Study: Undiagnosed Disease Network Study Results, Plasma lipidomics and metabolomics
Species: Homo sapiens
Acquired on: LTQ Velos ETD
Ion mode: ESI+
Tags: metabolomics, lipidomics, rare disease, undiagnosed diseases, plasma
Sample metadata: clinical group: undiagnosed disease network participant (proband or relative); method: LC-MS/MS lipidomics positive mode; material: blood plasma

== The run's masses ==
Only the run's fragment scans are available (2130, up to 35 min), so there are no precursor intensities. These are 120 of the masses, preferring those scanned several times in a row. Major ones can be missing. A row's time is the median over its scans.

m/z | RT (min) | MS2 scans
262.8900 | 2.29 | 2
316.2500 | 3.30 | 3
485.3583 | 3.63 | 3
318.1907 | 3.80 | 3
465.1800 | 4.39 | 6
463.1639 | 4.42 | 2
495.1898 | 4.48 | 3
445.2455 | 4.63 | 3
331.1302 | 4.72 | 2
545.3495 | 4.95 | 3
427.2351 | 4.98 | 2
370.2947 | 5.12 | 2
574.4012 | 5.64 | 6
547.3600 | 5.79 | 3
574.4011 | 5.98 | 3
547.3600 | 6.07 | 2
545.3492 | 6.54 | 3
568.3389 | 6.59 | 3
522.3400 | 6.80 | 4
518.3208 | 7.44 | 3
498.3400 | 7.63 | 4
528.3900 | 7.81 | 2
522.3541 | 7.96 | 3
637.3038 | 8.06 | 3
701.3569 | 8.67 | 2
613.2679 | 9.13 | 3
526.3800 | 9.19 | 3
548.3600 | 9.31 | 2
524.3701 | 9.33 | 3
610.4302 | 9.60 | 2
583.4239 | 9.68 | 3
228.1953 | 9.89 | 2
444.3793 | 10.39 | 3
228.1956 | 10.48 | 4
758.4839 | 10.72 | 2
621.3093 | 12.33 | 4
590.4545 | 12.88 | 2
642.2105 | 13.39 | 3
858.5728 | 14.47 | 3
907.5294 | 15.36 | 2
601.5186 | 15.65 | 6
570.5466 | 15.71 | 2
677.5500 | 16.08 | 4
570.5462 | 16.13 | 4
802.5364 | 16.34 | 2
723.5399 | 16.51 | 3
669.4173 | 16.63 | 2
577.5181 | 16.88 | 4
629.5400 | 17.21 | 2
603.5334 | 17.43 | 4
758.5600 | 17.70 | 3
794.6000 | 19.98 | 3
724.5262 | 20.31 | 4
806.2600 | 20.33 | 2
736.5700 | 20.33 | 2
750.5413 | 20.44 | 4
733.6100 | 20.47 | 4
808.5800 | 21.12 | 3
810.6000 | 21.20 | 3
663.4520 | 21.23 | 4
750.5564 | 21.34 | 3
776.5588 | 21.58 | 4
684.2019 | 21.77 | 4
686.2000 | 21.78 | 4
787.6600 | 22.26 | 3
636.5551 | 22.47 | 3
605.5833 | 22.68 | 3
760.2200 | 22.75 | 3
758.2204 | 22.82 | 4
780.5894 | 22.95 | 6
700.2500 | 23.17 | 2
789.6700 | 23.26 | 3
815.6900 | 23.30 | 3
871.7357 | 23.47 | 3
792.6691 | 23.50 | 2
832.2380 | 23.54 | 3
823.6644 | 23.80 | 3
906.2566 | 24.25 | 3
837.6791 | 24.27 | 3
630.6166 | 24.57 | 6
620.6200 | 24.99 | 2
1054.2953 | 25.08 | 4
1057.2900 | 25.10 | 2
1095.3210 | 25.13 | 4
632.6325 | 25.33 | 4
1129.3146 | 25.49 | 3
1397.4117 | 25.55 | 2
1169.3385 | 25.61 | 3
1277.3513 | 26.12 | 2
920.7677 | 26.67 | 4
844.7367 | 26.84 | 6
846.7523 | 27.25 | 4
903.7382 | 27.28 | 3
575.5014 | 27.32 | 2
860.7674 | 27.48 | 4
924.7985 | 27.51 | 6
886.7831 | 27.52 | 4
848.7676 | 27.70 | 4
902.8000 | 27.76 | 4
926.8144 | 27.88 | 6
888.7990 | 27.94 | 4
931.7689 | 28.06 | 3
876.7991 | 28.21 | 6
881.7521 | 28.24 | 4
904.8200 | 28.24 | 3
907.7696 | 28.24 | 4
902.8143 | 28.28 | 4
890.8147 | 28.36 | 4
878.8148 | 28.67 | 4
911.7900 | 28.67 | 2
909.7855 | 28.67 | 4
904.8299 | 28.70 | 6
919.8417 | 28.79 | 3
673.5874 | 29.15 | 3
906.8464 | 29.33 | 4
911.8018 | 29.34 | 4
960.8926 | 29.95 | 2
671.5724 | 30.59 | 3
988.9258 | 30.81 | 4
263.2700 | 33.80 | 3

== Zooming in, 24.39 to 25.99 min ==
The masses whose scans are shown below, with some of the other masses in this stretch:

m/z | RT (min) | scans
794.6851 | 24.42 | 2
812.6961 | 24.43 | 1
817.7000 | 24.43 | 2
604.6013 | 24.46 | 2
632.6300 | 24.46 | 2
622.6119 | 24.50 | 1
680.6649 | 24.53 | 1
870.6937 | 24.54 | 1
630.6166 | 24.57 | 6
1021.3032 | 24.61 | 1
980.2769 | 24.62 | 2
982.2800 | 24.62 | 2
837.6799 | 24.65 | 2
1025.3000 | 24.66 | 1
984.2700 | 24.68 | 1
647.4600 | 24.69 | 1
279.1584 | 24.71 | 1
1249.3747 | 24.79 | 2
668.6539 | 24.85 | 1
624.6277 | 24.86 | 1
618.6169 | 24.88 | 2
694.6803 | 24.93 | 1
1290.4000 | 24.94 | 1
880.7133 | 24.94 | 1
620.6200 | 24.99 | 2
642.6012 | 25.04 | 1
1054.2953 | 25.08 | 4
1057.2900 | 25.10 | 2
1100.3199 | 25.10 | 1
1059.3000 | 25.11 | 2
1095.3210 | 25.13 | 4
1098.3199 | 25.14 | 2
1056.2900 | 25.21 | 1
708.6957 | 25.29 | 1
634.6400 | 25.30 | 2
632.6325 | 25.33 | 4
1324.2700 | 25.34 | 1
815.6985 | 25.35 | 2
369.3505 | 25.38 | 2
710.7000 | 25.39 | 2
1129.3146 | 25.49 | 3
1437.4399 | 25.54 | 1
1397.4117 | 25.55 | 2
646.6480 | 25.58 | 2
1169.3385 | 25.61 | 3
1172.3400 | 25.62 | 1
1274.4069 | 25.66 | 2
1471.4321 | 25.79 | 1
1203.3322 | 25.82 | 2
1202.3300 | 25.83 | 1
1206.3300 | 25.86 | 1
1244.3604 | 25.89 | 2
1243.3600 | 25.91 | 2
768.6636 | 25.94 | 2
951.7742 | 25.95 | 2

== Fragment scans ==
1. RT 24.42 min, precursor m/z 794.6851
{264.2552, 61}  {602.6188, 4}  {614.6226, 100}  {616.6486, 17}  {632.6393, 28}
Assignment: Likely the lipid HexCer 42:1;O2 (C48H93NO8, [M+H-H2O]+). A better scan would help confirm this.
Peaks:
  614.6226 C42H80NO+

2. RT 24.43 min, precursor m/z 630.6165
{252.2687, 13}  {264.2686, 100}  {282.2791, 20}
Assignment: A weak lead: Cer 42:2;O2, C42H81NO3, [M+H-H2O]+.
Peaks:
  282.2791 C18H36NO+
  264.2686 C18H34N+
  252.2687 C17H34N+

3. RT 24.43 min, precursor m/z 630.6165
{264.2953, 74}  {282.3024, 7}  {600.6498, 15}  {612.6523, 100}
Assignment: Ion formula probably C42H80NO2+. This ion alone may not settle the call. Much of the strong signal is not assigned to this ion.

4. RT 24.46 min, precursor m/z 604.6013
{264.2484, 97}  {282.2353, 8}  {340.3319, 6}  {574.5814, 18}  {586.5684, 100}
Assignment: Ion formula C40H78NO2+; adduct and structure open. A better scan would help confirm this. Much of the strong signal is not assigned to this ion.

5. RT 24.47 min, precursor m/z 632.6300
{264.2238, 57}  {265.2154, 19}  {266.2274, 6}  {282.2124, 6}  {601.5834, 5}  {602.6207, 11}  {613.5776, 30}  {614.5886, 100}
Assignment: Ion formula C42H82NO2+; adduct and structure open. A better scan would help confirm this. Much of the strong signal is not assigned to this ion.

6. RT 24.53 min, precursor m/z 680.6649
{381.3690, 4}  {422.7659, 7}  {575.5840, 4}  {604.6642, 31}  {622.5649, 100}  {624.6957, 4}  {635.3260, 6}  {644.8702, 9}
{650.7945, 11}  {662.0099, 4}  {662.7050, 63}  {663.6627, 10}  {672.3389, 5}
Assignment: Likely inorganic or metal-containing ion.

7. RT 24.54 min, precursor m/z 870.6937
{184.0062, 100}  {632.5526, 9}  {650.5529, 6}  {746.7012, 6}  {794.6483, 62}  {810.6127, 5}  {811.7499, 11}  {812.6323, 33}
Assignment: Ion formula probably C50H97NO8P+. A better scan would help confirm this.
Peaks:
  812.6323 C47H89O8P+•
  746.7012 C48H92NO4+

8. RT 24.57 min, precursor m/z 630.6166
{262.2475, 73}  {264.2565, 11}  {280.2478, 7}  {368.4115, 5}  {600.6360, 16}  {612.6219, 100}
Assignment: Ion formula probably C42H80NO2+. A better scan would help confirm this. Much of the strong signal is not assigned to this ion.

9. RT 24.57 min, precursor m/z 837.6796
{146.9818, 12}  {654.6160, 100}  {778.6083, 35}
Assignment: Likely the lipid SM 42:1;O2 (C47H95N2O6P, [M+Na]+).
Peaks:
  778.6083 C44H86NNaO6P+ (loss of C3H9N)
  146.9818 C2H5NaO4P+

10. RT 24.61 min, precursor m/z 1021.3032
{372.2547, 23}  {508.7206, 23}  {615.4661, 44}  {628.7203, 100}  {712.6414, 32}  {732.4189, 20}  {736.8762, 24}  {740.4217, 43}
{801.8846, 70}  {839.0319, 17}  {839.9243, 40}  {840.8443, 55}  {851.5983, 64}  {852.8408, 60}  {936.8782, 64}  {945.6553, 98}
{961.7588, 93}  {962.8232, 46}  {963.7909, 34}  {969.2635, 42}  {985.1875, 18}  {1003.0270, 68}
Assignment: Ion formula probably C47H54N2NaO22+. This ion alone may not settle the call. Much of the strong signal is not assigned to this ion.

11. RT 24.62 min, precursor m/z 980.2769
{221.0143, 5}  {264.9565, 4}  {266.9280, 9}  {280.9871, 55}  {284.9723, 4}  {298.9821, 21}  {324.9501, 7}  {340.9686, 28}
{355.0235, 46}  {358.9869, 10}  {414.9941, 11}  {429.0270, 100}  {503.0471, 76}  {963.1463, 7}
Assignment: Likely formula C45H51NO22 ([M+Na]+, ion C45H51NNaO22+). A better scan would help confirm this.
Peaks:
  429.0270 C14H14NaO14+

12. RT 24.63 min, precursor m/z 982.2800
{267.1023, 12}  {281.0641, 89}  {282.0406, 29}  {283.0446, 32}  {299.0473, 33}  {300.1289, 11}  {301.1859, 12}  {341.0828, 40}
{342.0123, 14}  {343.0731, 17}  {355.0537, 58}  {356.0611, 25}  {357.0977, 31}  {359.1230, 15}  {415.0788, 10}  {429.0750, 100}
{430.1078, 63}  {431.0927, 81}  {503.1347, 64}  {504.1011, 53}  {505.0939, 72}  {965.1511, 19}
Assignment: Ion formula probably C43H52NO25+.
Peaks:
  503.1347 C28H23O9+
  431.0927 C28H15O5+
  430.1078 C28H16NO4+
  357.0977 C19H17O7+
  356.0611 C14H14NO10+
  300.1289 C10H22NO9+
  283.0446 C12H11O8+
  282.0406 C15H8NO5+
  267.1023 C17H15O3+

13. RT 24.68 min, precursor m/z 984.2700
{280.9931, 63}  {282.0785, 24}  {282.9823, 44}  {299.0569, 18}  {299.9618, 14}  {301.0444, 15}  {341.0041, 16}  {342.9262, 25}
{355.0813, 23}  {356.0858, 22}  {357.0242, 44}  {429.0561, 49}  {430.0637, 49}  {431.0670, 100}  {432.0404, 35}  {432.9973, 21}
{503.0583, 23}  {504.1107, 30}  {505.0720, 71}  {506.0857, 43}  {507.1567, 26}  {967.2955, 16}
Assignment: Likely siloxane background ion. A better scan would help confirm this.

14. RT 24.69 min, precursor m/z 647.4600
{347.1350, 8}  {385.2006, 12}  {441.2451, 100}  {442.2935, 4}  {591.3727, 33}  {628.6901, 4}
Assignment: Ion formula probably C42H64O3P+. A better scan would help confirm this.

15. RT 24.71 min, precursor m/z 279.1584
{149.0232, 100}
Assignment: Likely formula C16H22O4 ([M+H]+, ion C16H23O4+). Likely class: Benzene and substituted derivatives.
Peaks:
  149.0232 C8H5O3+
Ranked candidates for C16H22O4 [M+H]+:
  27% Dibutyl phthalate, CCCCOC(=O)c1ccccc1C(=O)OCCCC
  7% Diisobutyl phthalate, CC(C)COC(=O)c1ccccc1C(=O)OCC(C)C
  7% Octyl hydrogen phthalate, CCCCCCCCOC(=O)c1ccccc1C(=O)O
  59% not listed

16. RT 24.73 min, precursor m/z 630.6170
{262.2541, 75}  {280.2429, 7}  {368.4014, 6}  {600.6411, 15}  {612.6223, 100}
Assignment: Ion formula probably C42H80NO2+. A better scan would help confirm this. Much of the strong signal is not assigned to this ion.

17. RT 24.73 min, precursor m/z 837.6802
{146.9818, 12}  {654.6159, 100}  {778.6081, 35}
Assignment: Likely the lipid SM 42:1;O2 (C47H95N2O6P, [M+Na]+).
Peaks:
  778.6081 C44H86NNaO6P+ (loss of C3H9N)
  146.9818 C2H5NaO4P+

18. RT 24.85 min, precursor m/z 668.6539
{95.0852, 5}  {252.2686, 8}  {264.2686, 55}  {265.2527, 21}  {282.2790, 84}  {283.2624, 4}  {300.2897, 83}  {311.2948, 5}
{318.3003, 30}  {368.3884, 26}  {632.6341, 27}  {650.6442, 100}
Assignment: Likely the lipid Cer 42:0;O3 (C42H85NO4, [M+H]+).
Peaks:
  650.6442 C42H84NO3+ (loss of H2O)
  632.6341 C42H82NO2+ (loss of 2 H2O)
  368.3884 C24H50NO+
  318.3003 C18H40NO3+
  311.2948 C20H39O2+
  300.2897 C18H38NO2+
  283.2624 C18H35O2+
  282.2790 C18H36NO+
  265.2527 C18H33O+
  264.2686 C18H34N+
  252.2686 C17H34N+
  95.0852 C7H11+

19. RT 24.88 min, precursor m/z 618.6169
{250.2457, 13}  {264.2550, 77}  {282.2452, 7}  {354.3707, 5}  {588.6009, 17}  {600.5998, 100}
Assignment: Ion formula probably C41H80NO2+. A better scan would help confirm this.

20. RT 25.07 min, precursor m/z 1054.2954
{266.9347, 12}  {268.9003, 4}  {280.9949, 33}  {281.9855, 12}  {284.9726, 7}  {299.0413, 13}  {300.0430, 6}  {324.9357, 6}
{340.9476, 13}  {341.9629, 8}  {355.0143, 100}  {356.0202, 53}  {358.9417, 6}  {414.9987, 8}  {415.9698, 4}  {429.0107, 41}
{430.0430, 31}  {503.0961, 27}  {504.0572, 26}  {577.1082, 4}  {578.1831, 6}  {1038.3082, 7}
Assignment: Likely siloxane background ion. A better scan would help confirm this.

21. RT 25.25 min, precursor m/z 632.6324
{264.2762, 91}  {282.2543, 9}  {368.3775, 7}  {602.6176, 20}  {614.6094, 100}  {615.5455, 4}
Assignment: Ion formula C42H82NO2+; adduct and structure open. A better scan would help confirm this. Much of the strong signal is not assigned to this ion.

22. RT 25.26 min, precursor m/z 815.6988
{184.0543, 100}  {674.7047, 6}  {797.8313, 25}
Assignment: Ion formula probably C47H96N2O6P+. Much of the strong signal is not assigned to this ion.

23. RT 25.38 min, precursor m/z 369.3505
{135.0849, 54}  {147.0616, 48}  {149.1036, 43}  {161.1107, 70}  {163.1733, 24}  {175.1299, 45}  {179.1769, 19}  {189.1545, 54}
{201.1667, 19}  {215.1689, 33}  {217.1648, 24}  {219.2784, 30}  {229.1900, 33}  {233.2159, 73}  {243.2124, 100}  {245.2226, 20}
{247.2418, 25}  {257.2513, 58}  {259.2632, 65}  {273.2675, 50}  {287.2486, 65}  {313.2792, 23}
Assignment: Ion formula probably C27H45+. A better scan would help confirm this. Much of the strong signal is not assigned to this ion.

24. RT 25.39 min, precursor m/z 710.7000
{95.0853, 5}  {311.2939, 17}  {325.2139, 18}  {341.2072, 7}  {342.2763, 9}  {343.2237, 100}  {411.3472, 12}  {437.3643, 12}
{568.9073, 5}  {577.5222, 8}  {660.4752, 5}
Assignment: Ion formula probably C45H92NO4+.

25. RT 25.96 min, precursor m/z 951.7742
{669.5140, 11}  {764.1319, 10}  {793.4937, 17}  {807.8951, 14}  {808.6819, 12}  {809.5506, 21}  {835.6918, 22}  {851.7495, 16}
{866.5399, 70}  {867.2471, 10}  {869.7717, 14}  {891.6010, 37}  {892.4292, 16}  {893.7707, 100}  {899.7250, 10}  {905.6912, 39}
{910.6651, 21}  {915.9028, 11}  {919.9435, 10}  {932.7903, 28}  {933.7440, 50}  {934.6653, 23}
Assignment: Ion formula probably C59H103N2O7+. This ion alone may not settle the call.

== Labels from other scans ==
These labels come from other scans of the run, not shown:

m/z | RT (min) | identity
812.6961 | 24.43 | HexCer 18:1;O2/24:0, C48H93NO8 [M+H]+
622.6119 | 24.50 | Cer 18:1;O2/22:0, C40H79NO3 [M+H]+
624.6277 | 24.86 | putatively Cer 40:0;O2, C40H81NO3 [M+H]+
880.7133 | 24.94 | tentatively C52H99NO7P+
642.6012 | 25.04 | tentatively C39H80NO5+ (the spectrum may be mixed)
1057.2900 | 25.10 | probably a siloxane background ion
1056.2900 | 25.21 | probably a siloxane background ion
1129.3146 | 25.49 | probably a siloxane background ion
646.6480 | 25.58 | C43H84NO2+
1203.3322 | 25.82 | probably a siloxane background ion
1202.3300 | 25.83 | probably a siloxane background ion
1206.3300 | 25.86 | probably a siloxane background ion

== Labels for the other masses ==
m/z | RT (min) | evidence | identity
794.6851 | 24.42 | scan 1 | likely HexCer 42:1;O2, C48H93NO8 [M+H-H2O]+
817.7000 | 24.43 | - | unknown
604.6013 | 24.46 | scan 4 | probably C40H78NO2+ (the spectrum may be mixed)
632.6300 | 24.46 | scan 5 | probably C42H82NO2+ (the spectrum may be mixed)
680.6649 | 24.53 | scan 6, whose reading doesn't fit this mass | unknown
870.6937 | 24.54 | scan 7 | tentatively C50H97NO8P+
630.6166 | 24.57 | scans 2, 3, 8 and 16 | tentatively Cer 42:2;O2, C42H81NO3 [M+H-H2O]+
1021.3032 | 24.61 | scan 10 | tentatively C47H54N2NaO22+ (the spectrum may be mixed)
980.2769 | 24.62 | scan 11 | probably C45H51NO22 [M+Na]+
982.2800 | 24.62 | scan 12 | tentatively C43H52NO25+
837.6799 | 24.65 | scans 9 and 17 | likely SM 42:1;O2, C47H95N2O6P [M+Na]+
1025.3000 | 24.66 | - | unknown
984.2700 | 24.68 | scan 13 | probably a siloxane background ion
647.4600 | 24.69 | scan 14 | tentatively C42H64O3P+
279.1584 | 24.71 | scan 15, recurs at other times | probably C16H22O4 [M+H]+ (perhaps background, or a peak's tail)
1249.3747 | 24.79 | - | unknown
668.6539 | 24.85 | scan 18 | likely Cer 42:0;O3, C42H85NO4 [M+H]+
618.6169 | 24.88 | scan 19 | tentatively C41H80NO2+
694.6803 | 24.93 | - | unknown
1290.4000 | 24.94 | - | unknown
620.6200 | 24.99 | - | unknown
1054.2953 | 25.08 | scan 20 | probably a siloxane background ion
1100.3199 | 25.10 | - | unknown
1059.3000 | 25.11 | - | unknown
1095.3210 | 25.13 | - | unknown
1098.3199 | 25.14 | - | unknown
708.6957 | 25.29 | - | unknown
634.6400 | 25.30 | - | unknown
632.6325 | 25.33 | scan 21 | probably C42H82NO2+ (the spectrum may be mixed)
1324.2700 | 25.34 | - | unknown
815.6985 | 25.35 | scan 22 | tentatively C47H96N2O6P+ (the spectrum may be mixed)
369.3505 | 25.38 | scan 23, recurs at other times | tentatively C27H45+ (the spectrum may be mixed) (perhaps background, or a peak's tail)
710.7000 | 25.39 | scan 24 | tentatively C45H92NO4+
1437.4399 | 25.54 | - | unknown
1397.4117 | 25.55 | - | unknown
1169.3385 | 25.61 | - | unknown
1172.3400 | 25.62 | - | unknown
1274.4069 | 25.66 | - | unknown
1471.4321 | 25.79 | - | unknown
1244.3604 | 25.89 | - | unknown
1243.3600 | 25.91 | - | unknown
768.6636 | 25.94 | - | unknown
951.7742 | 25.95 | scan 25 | tentatively C59H103N2O7+